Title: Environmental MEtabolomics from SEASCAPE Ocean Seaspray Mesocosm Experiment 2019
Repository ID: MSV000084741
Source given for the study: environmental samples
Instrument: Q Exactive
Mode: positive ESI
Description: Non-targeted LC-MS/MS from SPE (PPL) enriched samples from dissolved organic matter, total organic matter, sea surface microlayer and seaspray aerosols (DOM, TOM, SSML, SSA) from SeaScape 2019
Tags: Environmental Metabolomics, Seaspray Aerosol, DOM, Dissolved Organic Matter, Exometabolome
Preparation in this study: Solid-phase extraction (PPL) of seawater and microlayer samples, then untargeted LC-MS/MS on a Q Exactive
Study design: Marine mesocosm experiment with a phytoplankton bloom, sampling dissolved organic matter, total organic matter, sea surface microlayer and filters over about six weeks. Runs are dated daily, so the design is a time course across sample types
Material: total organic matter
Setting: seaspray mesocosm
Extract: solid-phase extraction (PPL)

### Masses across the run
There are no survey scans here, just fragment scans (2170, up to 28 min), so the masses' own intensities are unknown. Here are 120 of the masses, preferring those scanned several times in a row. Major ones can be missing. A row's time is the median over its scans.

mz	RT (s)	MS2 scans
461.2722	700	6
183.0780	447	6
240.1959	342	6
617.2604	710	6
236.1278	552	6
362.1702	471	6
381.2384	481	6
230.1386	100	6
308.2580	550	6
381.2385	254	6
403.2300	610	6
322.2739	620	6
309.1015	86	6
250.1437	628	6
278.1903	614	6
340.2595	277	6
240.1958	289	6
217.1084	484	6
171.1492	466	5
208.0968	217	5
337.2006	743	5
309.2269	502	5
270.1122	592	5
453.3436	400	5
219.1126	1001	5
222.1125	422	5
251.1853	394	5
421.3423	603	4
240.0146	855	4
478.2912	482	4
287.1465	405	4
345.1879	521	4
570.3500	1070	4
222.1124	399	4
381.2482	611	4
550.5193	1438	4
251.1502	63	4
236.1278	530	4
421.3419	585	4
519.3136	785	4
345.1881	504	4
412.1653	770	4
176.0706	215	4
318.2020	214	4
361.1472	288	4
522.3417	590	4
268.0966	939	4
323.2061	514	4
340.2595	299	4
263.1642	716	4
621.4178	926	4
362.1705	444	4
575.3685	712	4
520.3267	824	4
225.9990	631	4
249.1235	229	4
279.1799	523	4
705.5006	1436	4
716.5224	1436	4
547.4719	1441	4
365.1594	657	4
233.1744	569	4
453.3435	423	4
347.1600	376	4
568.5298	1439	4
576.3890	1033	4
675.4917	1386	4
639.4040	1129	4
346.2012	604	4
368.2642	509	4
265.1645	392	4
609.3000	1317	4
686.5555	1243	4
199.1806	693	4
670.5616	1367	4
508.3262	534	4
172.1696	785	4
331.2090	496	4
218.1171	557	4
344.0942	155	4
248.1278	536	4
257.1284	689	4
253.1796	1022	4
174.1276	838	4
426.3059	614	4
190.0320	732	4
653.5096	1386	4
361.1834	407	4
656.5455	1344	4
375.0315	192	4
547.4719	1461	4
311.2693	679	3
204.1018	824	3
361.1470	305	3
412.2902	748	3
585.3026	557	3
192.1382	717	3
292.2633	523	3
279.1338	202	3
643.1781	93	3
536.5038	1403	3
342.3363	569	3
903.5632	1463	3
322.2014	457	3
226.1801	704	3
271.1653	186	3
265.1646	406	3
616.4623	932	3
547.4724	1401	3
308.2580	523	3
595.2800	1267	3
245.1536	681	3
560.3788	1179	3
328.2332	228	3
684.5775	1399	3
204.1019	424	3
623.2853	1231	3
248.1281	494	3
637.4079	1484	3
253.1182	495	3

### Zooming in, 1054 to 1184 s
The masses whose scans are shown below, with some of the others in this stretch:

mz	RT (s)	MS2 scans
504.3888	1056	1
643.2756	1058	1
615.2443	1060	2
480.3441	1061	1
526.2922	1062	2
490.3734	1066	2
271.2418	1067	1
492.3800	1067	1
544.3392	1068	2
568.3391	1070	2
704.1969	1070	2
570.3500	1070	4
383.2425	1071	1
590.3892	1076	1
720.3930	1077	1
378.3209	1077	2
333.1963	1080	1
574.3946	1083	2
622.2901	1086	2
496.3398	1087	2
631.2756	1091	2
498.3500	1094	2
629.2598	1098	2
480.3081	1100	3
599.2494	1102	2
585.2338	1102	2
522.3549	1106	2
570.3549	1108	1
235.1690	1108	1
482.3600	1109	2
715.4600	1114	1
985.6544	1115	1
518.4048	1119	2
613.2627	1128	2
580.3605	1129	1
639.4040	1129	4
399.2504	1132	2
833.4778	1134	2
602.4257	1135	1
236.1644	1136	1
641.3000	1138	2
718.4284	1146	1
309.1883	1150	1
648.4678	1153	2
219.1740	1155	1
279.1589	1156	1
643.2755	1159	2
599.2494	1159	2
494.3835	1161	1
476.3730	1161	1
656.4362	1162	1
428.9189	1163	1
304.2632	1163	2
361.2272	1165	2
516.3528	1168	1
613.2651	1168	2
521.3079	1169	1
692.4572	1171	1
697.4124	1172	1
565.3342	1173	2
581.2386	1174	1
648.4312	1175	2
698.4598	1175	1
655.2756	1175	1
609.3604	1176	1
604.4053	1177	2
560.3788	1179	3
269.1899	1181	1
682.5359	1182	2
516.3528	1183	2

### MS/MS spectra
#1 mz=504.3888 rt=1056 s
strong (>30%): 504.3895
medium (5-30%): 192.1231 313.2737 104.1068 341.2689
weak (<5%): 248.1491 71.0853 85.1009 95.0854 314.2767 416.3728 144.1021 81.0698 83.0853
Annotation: Formula candidates: C27H54NO7+, score 0.83. Assuming C27H54NO7+: assigned ions: 416.3728 C24H50NO4+, 341.2689 C20H37O4+, 313.2737 C19H37O3+, 248.1491 C11H22NO5+, 192.1231 C8H18NO4+, 95.0854 C7H11+, 85.1009 C6H13+, 83.0853 C6H11+, 81.0698 C6H9+, 71.0853 C5H11+.

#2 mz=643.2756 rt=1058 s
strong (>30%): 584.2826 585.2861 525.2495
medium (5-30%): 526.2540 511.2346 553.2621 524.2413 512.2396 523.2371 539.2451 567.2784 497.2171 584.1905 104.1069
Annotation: Best ion formula, uncertain: C35H39N4O8+. This scan alone may not settle the call.

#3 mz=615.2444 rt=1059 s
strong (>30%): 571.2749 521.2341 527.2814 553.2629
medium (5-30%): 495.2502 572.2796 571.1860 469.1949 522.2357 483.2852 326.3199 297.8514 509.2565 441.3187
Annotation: Composition C33H35N4O8+; not identified further. This scan alone may not settle the call. Some main peaks are unassigned, so the spectrum may be mixed.

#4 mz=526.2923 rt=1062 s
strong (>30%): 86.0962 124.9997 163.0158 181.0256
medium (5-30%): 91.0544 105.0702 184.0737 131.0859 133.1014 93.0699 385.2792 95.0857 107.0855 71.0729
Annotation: Best ion formula, uncertain: C27H45NO7P+. Class: Glycerophospholipids.
Annotated peaks: 86.0962 C5H12N+; 91.0544 C7H7+; 93.0699 C7H9+; 95.0857 C7H11+; 105.0702 C8H9+; 107.0855 C8H11+; 124.9997 C2H6O4P+; 131.0859 C10H11+; 133.1014 C10H13+; 163.0158 C5H8O4P+; 181.0256 C5H10O5P+; 184.0737 C5H15NO4P+

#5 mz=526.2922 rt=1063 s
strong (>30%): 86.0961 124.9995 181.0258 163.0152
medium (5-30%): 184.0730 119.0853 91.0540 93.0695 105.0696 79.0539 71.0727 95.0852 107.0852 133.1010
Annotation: A weak lead: LPE 22:6, C27H44NO7P, [M+H]+.
Annotated peaks: 79.0539 C6H7+; 86.0961 C5H12N+; 91.0540 C7H7+; 93.0695 C7H9+; 95.0852 C7H11+; 105.0696 C8H9+; 107.0852 C8H11+; 119.0853 C9H11+; 124.9995 C2H6O4P+; 133.1010 C10H13+; 163.0152 C5H8O4P+; 181.0258 C5H10O5P+; 184.0730 C5H15NO4P+

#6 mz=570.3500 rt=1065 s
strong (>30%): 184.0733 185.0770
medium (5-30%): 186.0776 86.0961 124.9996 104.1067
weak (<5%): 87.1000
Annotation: Fragments with one fitting formula: 104.1067 C5H14NO+, 86.0961 C5H12N+.

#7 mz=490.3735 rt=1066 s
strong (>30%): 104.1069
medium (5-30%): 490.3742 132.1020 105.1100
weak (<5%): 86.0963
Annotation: Likely LDGCC 16:0, CCCCCCCCCCCCCCCC(=O)OCC(O)COC(OCC[N+](C)(C)C)C(=O)[O-] or a close isomer (C26H51NO7, [M+H]+).
Annotated peaks: 104.1069 C5H14NO+; 132.1020 C6H14NO2+; 490.3742 precursor

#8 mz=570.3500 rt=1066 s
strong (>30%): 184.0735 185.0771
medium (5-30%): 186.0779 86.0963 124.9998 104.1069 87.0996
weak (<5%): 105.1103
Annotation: Fragments with one fitting formula: 104.1069 C5H14NO+, 86.0963 C5H12N+.

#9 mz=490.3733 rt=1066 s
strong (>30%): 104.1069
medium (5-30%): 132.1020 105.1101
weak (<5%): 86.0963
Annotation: Likely LDGCC 16:0, CCCCCCCCCCCCCCCC(=O)OCC(O)COC(OCC[N+](C)(C)C)C(=O)[O-] or a close isomer (C26H51NO7, [M+H]+).
Annotated peaks: 104.1069 C5H14NO+; 132.1020 C6H14NO2+

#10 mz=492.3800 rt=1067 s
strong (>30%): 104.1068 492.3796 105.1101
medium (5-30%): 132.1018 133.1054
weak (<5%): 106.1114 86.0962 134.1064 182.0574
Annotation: Likely LDGCC 16:0, CCCCCCCCCCCCCCCC(=O)OCC(O)COC(OCC[N+](C)(C)C)C(=O)[O-] or a close isomer (C26H51NO7, [M+H]+). The selected precursor is its M+2 isotope peak.

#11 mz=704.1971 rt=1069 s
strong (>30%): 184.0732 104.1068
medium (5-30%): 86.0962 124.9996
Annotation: Fragments with one fitting formula: 104.1068 C5H14NO+, 86.0962 C5H12N+. Commonly read as 104.1068 (choline), though other structures fit.

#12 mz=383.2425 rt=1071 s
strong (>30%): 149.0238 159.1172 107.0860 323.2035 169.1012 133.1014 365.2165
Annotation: Best ion formula, uncertain: C21H35O6+. This scan alone may not settle the call.
Annotated peaks: 107.0860 C8H11+; 133.1014 C10H13+; 149.0238 C8H5O3+; 159.1172 C12H15+; 169.1012 C13H13+

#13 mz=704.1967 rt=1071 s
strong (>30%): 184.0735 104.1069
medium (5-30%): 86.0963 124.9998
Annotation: Fragments with one fitting formula: 104.1069 C5H14NO+, 86.0963 C5H12N+. Commonly read as 104.1069 (choline), though other structures fit. Formula candidates: C34H35NNaO14+, score 0.09.

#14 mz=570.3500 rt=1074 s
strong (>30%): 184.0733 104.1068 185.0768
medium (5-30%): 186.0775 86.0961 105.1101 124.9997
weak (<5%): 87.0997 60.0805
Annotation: Fragments with one fitting formula: 104.1068 C5H14NO+, 86.0961 C5H12N+. Commonly read as 104.1068 (choline), though other structures fit.

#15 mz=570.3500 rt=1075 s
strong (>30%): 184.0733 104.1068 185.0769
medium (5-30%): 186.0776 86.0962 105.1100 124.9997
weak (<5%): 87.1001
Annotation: Fragments with one fitting formula: 104.1068 C5H14NO+, 86.0962 C5H12N+. Commonly read as 104.1068 (choline), though other structures fit.

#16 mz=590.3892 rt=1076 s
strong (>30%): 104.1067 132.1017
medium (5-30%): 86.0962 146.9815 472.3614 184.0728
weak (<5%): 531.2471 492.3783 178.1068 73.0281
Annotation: Fragments with one fitting formula: 132.1017 C6H14NO2+, 104.1067 C5H14NO+, 86.0962 C5H12N+. Commonly read as 104.1067 (choline), though other structures fit.

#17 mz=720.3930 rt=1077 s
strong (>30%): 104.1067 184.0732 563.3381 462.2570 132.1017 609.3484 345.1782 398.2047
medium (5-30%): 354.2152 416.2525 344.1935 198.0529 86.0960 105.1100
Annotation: Fragments with one fitting formula: 132.1017 C6H14NO2+, 104.1067 C5H14NO+, 86.0960 C5H12N+. Commonly read as 104.1067 (choline), though other structures fit.

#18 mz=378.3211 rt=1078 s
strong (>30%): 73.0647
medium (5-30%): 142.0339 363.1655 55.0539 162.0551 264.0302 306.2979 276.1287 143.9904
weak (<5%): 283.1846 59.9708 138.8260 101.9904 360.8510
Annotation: Best ion formula, uncertain: C20H44NO5+. This scan alone may not settle the call.
Annotated peaks: 55.0539 C4H7+; 73.0647 C4H9O+

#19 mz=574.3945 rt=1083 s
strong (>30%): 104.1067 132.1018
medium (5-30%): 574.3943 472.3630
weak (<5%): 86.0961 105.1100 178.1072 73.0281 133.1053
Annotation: Likely formula C30H55NO9 ([M+H]+, ion C30H56NO9+). This scan alone may not settle the call.
Annotated peaks: 86.0961 C5H12N+; 104.1067 C5H14NO+; 132.1018 C6H14NO2+; 472.3630 C26H50NO6+; 574.3943 precursor

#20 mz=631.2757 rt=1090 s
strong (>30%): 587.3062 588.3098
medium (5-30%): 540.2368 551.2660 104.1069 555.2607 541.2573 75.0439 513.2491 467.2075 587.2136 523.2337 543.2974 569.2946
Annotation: Fragments with one fitting formula: 104.1069 C5H14NO+, 75.0439 C3H7O2+. Commonly read as 104.1069 (choline), though other structures fit.

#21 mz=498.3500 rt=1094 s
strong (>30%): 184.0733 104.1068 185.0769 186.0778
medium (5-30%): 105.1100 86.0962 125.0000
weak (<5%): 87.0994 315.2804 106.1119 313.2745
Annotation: Fragments with one fitting formula: 104.1068 C5H14NO+, 86.0962 C5H12N+. Commonly read as 104.1068 (choline), though other structures fit.

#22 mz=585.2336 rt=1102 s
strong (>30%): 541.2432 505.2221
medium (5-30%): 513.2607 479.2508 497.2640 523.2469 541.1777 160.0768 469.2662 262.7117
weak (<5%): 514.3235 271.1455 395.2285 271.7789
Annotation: Likely formula C32H32N4O7 ([M+H]+, ion C32H33N4O7+). This scan alone may not settle the call.
Annotated peaks: 541.2432 C31H33N4O5+ (loss of CO2)

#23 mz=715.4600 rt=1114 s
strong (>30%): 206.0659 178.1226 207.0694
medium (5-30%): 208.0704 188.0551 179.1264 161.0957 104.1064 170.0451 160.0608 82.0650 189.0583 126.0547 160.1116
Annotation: Fragments with one fitting formula: 160.1116 C11H14N+, 160.0608 C6H10NO4+, 126.0547 C6H8NO2+, 104.1064 C5H14NO+, 82.0650 C5H8N+.

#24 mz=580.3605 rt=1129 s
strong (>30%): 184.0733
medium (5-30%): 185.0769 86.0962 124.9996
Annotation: Likely formula C28H54NO9P ([M+H]+, ion C28H55NO9P+). Class: Glycerophospholipids.
Annotated peaks: 86.0962 C5H12N+; 124.9996 C2H6O4P+; 184.0733 C5H15NO4P+

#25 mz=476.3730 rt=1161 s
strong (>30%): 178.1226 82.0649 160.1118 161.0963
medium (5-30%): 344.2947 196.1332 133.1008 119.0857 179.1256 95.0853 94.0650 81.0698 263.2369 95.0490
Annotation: Best ion formula, uncertain: C29H50NO4+.
Annotated peaks: 81.0698 C6H9+; 82.0649 C5H8N+; 94.0650 C6H8N+; 95.0490 C6H7O+; 95.0853 C7H11+; 119.0857 C9H11+; 133.1008 C10H13+; 160.1118 C11H14N+; 161.0963 C11H13O+; 178.1226 C11H16NO+; 196.1332 C11H18NO2+; 263.2369 C18H31O+; 344.2947 C23H38NO+

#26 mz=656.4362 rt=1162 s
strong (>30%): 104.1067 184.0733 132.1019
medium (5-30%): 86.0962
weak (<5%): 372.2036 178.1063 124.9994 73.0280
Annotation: Fragments with one fitting formula: 132.1019 C6H14NO2+, 104.1067 C5H14NO+, 86.0962 C5H12N+. Commonly read as 104.1067 (choline), though other structures fit.

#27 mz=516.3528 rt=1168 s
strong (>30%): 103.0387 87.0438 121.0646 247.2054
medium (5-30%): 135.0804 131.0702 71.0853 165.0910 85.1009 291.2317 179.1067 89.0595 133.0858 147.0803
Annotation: Tentatively CCCCCCCCCc1ccc(OCCOCCOCCOCCOCCOCC(=O)O)cc1 or a related isomer (C27H46O8, [M+NH4]+).
Annotated peaks: 71.0853 C5H11+; 85.1009 C6H13+; 87.0438 C4H7O2+; 103.0387 C4H7O3+; 121.0646 C8H9O+; 131.0702 C6H11O3+; 135.0804 C9H11O+; 147.0803 C10H11O+; 165.0910 C10H13O2+; 179.1067 C11H15O2+; 247.2054 C17H27O+; 291.2317 C19H31O2+
Possible structures for C27H46O8 [M+NH4]+ (probability): CCCCCCCCCc1ccc(OCCOCCOCCOCCOCCOCC(=O)O)cc1, p=42%; CCC(C)CCC(CC)c1ccc(OCCOCCOCCOCCOCCOCC(=O)O)cc1, p=8%; other, p=50%

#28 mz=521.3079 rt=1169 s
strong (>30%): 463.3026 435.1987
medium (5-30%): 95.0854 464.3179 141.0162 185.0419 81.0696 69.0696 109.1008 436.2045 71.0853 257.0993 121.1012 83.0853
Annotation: Comes out with scan 27, and together they fit one molecule, C27H46O8, as [M+NH4]+ there and [M+Na]+ here. The ion is then C27H46NaO8+.
Annotated peaks: 69.0696 C5H9+; 71.0853 C5H11+; 81.0696 C6H9+; 83.0853 C6H11+; 95.0854 C7H11+; 109.1008 C8H13+; 121.1012 C9H13+; 141.0162 C4H6NaO4+; 185.0419 C6H10NaO5+; 257.0993 C10H18NaO6+; 435.1987 C21H32NaO8+ (loss of C6H14); 463.3026 C25H44NaO6+ (loss of C2H2O2)

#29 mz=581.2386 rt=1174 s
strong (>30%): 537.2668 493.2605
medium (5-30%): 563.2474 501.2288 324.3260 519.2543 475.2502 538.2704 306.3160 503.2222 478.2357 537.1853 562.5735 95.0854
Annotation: Fragments with one fitting formula: 95.0854 C7H11+.

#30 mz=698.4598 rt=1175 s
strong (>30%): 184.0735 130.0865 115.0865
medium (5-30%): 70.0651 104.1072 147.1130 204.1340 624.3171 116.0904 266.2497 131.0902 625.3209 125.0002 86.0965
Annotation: Fragments with one fitting formula: 147.1130 C6H15N2O2+, 130.0865 C6H12NO2+, 115.0865 C5H11N2O+, 104.1072 C5H14NO+, 86.0965 C5H12N+, 70.0651 C4H8N+. Commonly read as 104.1072 (choline), 70.0651 (proline immonium), though other structures fit.

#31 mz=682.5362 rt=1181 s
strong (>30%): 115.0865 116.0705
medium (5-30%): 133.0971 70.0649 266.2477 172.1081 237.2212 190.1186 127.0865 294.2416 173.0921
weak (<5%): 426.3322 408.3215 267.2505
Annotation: Fragments with one fitting formula: 173.0921 C7H13N2O3+, 172.1081 C7H14N3O2+, 133.0971 C5H13N2O2+, 127.0865 C6H11N2O+, 116.0705 C5H10NO2+, 115.0865 C5H11N2O+, 70.0649 C4H8N+. Commonly read as 70.0649 (proline immonium), though other structures fit. Formula candidates: C38H72N3O7+, score 0.22.

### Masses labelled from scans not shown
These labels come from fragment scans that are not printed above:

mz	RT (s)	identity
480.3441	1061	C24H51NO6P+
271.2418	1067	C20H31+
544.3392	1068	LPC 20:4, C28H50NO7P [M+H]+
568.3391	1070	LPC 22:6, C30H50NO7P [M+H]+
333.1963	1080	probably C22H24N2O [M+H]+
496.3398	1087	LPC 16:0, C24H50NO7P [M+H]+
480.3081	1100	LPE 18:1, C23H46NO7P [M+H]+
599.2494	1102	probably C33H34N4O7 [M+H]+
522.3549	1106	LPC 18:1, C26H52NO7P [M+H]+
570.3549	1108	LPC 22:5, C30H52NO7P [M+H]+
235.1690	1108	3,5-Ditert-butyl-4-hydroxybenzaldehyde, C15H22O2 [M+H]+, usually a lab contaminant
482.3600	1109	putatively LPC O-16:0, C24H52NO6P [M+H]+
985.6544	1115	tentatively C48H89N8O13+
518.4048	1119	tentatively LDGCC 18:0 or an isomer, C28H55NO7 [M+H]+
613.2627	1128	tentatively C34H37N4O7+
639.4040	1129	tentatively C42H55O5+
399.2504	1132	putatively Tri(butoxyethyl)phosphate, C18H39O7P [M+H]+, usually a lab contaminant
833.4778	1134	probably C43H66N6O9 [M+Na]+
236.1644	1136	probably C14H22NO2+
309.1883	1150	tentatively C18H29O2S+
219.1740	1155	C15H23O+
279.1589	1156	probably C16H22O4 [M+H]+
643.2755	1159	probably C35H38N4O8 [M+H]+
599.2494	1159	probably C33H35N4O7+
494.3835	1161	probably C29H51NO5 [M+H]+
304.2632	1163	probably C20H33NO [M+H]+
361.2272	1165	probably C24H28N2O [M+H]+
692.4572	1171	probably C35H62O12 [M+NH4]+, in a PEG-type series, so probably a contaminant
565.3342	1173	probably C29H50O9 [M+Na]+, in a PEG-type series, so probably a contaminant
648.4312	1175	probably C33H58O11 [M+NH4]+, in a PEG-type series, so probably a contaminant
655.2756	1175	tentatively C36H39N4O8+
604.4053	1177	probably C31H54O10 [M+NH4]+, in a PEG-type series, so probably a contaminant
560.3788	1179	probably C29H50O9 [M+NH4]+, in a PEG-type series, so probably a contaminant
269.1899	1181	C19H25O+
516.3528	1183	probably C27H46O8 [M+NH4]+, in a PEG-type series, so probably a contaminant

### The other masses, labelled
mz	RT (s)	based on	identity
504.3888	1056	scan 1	no label
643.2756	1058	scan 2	tentatively C35H39N4O8+
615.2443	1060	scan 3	probably C33H35N4O8+ (the spectrum may be mixed)
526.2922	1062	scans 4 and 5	tentatively LPE 22:6, C27H44NO7P [M+H]+
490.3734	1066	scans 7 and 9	likely LDGCC 16:0 or an isomer, C26H51NO7 [M+H]+
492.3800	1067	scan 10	perhaps an isotope peak of C26H52NO7+
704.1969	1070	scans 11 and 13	no label
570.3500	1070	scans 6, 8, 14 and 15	no label
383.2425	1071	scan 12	tentatively C21H35O6+
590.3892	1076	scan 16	no label
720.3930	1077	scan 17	no label
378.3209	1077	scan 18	tentatively C20H44NO5+
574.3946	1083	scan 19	probably C30H55NO9 [M+H]+
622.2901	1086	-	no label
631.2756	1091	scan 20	no label
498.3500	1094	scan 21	no label
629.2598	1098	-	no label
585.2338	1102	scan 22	probably C32H32N4O7 [M+H]+
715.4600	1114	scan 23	no label
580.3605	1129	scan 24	probably C28H54NO9P [M+H]+
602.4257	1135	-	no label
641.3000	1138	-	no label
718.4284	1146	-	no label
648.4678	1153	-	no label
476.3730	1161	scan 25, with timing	probably [M+H-H2O]+ of the molecule that gives 494.3835 (C29H51NO5)
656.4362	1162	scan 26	no label
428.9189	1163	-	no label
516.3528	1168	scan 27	tentatively CCCCCCCCCc1ccc(OCCOCCOCCOCCOCCOCC(=O)O)cc1 or an isomer, C27H46O8 [M+NH4]+, usually a lab contaminant
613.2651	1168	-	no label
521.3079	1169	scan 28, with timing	probably [M+Na]+ of the molecule that gives 516.3528 (tentatively CCCCCCCCCc1ccc(OCCOCCOCCOCCOCCOCC(=O)O)cc1 or an isomer), usually a lab contaminant
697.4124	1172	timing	probably [M+Na]+ of the molecule that gives 692.4572 (C35H62O12), in a PEG-type series, so probably a contaminant
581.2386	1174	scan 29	no label
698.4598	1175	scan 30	no label
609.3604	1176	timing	probably [M+Na]+ of the molecule that gives 604.4053 (C31H54O10), in a PEG-type series, so probably a contaminant
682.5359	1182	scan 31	no label

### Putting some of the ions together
- At 1161 s, 2 masses probably come from one molecule, C29H51NO5: 494.3835 [M+H]+ and 476.3730 [M+H-H2O]+.
- At 1168 s, 2 masses probably come from one molecule, tentatively CCCCCCCCCc1ccc(OCCOCCOCCOCCOCCOCC(=O)O)cc1 or an isomer (C27H46O8), usually a lab contaminant: 516.3528 [M+NH4]+ and 521.3079 [M+Na]+.
- At 1171 s, 2 masses probably come from one molecule, C35H62O12, in a PEG-type series, so probably a contaminant: 692.4572 [M+NH4]+ and 697.4124 [M+Na]+.
- At 1177 s, 2 masses probably come from one molecule, C31H54O10, in a PEG-type series, so probably a contaminant: 604.4053 [M+NH4]+ and 609.3604 [M+Na]+.